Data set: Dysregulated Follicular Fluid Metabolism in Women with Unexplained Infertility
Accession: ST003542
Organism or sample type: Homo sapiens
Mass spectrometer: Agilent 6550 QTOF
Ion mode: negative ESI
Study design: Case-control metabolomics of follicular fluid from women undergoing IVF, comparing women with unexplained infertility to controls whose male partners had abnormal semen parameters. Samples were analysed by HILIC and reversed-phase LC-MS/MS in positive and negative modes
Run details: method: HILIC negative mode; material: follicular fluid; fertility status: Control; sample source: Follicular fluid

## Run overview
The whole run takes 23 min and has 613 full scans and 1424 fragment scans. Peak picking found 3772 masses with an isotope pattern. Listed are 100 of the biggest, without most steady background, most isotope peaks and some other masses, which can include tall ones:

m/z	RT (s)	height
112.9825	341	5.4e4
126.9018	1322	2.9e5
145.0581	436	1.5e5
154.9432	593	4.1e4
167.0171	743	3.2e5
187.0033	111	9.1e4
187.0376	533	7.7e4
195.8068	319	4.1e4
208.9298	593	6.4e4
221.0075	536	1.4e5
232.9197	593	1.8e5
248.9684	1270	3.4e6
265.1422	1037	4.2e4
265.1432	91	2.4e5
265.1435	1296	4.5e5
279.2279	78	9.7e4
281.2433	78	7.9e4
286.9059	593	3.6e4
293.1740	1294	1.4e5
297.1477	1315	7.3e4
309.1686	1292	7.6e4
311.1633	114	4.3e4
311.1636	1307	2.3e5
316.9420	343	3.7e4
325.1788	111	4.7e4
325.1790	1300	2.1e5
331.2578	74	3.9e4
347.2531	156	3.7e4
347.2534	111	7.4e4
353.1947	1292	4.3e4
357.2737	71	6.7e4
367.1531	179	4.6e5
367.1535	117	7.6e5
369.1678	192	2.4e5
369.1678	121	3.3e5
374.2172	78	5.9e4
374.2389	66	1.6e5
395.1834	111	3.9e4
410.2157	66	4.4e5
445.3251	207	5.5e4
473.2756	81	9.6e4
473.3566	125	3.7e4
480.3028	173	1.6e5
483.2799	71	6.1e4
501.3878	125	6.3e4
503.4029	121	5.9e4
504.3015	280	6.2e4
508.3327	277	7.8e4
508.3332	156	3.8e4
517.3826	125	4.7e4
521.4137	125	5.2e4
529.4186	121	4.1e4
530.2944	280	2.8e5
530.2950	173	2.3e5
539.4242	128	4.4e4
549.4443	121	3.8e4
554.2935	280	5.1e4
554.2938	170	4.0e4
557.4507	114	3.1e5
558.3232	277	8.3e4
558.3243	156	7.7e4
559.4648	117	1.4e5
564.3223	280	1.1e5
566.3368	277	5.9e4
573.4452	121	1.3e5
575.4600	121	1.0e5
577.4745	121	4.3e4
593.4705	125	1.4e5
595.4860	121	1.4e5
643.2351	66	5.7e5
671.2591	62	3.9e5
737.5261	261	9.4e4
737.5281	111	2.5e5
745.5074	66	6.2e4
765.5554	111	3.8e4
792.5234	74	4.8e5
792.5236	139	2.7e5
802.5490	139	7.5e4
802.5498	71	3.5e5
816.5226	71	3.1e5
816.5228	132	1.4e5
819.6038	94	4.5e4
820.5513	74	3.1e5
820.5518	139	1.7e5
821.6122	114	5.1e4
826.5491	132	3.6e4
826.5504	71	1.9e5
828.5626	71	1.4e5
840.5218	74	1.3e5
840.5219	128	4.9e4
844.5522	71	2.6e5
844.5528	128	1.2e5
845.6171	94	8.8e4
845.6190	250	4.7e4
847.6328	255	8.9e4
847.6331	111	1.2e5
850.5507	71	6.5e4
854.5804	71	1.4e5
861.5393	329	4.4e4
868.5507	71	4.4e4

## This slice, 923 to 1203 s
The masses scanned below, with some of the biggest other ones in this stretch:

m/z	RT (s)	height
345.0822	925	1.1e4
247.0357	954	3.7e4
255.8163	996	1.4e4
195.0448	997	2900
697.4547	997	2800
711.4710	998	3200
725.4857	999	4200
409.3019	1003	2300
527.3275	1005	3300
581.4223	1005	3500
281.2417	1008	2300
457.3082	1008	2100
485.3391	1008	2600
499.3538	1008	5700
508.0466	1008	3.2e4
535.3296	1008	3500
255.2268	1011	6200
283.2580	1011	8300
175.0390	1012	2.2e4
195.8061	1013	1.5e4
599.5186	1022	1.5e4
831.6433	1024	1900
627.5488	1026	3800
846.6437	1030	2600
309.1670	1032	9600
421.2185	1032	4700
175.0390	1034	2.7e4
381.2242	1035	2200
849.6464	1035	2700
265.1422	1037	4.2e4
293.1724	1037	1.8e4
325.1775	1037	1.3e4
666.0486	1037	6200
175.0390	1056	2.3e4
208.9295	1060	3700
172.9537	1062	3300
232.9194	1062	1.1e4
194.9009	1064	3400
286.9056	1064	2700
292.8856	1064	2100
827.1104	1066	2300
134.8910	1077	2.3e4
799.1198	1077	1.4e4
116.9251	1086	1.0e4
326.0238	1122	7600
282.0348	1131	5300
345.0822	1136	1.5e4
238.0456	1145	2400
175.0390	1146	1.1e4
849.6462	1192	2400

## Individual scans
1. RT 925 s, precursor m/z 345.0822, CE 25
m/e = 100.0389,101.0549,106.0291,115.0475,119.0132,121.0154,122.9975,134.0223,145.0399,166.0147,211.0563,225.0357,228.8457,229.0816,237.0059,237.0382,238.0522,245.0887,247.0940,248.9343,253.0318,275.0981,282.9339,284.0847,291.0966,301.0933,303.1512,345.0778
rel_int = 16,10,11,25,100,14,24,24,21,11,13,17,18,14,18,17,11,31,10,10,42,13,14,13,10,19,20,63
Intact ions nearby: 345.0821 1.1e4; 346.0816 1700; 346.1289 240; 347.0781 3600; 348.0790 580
Mass differences fit CO2 to 301.0933. Fragments with one fitting formula: 100.0389 C4H6NO2-.

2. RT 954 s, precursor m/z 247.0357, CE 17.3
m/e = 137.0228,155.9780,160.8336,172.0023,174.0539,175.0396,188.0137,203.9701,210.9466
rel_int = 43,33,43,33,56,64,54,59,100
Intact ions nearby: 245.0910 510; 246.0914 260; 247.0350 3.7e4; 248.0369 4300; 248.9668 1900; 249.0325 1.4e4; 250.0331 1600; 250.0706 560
Composition C11H7N2O5-; not identified further. A better scan would help confirm this. Some main peaks are unassigned, so the spectrum may be mixed.

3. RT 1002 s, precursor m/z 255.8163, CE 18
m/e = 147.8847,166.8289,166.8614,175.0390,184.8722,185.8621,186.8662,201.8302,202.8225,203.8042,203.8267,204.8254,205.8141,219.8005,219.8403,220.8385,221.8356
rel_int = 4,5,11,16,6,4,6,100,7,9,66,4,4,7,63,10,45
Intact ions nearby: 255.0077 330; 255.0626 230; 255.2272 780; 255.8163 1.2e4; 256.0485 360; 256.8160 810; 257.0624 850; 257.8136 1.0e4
Reads as inorganic or metal-containing ion.

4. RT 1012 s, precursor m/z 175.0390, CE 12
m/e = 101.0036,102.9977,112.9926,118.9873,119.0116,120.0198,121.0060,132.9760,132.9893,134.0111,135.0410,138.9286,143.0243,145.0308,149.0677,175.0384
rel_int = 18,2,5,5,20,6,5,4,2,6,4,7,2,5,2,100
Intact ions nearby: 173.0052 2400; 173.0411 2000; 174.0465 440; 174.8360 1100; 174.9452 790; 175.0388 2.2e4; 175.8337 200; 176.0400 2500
Ion formula probably C10H7O3-. A better scan would help confirm this.

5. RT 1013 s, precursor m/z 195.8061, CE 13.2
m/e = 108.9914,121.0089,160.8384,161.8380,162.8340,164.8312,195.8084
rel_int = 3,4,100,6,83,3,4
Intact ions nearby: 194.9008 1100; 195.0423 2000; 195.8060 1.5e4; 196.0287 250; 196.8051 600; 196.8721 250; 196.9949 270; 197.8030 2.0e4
Reads as inorganic or metal-containing ion.

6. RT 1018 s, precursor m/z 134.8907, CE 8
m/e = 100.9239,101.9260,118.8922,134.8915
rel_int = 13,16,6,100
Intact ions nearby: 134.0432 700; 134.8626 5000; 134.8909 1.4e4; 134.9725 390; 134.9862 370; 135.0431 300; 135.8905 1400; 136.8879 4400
Reads as inorganic or metal-containing ion.

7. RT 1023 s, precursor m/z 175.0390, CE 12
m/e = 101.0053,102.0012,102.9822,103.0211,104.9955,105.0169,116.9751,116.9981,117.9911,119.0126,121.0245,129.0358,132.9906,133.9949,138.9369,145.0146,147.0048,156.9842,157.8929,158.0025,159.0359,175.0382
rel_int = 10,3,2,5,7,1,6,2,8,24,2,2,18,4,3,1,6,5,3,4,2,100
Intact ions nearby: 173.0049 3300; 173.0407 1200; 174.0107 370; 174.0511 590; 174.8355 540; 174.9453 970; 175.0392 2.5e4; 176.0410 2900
Ion formula probably C10H7O3-. A better scan would help confirm this.

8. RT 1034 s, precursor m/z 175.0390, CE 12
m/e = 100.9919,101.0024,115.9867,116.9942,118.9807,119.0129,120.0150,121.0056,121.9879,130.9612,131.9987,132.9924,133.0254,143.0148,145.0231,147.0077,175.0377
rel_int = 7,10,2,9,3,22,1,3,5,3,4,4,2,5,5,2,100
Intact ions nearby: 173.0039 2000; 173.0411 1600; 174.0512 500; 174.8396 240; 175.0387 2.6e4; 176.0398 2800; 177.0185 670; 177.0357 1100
Reads as calcium adduct ion (CaC4H11N2O3-). A better scan would help confirm this.

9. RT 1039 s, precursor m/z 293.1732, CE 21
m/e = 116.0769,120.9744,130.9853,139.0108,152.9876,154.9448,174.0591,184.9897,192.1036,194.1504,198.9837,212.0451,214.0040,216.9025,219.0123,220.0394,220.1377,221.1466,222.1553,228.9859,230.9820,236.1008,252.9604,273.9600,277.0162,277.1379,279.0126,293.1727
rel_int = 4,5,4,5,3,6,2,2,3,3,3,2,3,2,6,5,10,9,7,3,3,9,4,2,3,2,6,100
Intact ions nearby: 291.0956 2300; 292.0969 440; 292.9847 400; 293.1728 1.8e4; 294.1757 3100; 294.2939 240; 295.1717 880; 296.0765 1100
Ion formula probably C17H25O4-.

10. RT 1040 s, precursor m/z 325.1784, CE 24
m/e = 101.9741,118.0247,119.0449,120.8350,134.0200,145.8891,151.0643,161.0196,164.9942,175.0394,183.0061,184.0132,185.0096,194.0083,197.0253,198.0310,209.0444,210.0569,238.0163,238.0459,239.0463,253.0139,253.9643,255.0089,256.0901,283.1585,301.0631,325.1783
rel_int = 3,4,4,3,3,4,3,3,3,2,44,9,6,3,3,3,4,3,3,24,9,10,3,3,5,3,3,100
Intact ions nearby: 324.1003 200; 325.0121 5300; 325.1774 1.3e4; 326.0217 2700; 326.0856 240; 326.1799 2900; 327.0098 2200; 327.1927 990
Ion formula probably C21H25O3-.

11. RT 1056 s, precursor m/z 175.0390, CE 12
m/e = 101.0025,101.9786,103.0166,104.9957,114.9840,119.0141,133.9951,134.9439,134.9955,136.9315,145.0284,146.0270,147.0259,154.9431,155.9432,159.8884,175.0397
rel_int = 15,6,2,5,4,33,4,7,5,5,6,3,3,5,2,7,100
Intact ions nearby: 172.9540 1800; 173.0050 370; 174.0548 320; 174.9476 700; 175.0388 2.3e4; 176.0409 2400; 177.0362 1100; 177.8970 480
Ion formula probably C10H7O3-.

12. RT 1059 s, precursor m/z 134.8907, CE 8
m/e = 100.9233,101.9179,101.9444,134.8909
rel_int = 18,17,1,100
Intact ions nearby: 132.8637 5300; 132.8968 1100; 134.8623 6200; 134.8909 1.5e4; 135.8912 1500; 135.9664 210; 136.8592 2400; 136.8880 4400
Reads as inorganic or metal-containing ion. A better scan would help confirm this.

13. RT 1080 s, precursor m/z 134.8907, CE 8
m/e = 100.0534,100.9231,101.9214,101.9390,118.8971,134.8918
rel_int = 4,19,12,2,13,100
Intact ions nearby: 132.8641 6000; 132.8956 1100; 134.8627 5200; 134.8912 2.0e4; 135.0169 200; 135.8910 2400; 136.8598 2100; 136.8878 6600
Reads as inorganic or metal-containing ion.

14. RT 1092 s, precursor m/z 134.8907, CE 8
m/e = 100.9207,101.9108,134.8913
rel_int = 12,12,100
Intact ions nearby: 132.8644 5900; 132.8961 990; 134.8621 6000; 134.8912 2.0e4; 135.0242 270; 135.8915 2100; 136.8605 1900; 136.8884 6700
Reads as inorganic or metal-containing ion.

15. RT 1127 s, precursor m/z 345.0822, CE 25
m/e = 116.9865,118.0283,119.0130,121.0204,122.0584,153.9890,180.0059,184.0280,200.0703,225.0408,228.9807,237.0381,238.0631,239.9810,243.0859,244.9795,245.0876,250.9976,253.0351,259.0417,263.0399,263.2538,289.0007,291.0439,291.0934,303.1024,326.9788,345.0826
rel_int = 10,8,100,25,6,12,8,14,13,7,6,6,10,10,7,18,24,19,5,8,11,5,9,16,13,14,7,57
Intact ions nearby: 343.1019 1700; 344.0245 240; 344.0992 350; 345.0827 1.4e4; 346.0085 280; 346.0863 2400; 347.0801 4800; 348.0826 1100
Formula candidates: C13H18N2O7P- 0.09.

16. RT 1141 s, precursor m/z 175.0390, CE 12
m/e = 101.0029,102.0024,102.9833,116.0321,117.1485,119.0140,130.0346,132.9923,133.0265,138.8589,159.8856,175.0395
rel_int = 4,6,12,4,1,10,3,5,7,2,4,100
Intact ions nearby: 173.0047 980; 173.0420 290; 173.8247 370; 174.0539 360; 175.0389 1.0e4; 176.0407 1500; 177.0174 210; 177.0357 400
Reads as calcium adduct ion (CaC4H11N2O3-). A better scan would help confirm this.

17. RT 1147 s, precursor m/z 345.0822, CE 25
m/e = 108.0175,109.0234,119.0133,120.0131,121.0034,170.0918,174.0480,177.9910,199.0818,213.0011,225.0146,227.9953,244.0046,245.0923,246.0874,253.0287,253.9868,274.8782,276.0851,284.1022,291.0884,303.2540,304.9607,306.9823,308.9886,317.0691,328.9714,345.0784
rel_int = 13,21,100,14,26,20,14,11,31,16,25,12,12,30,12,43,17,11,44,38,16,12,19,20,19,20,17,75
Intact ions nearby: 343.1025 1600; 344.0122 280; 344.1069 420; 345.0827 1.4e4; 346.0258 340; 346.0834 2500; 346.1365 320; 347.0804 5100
Unassigned.

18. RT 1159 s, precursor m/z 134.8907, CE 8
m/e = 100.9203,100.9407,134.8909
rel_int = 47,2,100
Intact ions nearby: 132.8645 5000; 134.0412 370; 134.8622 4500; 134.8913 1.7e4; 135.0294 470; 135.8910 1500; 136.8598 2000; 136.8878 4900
Reads as inorganic or metal-containing ion. A better scan would help confirm this.

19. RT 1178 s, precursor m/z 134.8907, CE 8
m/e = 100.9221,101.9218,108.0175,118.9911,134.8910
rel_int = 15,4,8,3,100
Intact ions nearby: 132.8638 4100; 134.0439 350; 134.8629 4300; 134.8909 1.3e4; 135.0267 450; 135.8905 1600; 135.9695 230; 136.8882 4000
Reads as inorganic or metal-containing ion. A better scan would help confirm this.

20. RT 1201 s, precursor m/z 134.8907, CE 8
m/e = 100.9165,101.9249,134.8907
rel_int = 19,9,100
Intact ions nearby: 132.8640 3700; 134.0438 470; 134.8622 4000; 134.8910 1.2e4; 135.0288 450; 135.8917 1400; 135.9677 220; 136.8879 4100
Reads as inorganic or metal-containing ion.

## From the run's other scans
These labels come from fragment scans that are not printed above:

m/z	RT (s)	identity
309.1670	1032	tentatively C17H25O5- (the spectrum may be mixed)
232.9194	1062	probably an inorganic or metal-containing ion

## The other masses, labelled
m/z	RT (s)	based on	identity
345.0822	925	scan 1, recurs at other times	unknown (perhaps background, or a peak's tail)
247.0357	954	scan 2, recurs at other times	probably C11H7N2O5- (the spectrum may be mixed) (perhaps background, or a peak's tail)
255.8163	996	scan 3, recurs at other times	probably an inorganic or metal-containing ion (perhaps background, or a peak's tail)
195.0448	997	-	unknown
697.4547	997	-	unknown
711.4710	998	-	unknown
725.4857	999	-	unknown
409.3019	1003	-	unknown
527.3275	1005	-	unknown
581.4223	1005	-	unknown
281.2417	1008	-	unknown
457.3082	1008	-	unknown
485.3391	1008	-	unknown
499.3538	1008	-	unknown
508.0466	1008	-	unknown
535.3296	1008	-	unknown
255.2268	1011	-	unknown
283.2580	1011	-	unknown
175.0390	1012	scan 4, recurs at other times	tentatively C10H7O3- (perhaps background, or a peak's tail)
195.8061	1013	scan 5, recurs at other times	probably an inorganic or metal-containing ion (perhaps background, or a peak's tail)
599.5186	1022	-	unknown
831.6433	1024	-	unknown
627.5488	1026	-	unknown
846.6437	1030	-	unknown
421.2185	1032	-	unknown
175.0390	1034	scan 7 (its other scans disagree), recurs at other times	tentatively C10H7O3- (perhaps background, or a peak's tail)
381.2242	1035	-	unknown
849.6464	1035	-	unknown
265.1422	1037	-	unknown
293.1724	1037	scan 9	tentatively C17H25O4-
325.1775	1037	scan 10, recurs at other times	tentatively C21H25O3- (perhaps background, or a peak's tail)
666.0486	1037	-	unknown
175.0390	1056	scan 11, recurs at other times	tentatively C10H7O3- (perhaps background, or a peak's tail)
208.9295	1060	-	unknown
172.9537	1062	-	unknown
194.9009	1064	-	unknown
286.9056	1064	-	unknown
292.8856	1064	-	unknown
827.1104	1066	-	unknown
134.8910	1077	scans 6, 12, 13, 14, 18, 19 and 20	probably an inorganic or metal-containing ion
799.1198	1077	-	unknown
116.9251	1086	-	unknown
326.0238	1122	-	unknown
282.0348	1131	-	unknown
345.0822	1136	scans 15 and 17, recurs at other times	unknown (perhaps background, or a peak's tail)
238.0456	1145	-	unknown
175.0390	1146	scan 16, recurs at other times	probably a calcium adduct ion (perhaps background, or a peak's tail)
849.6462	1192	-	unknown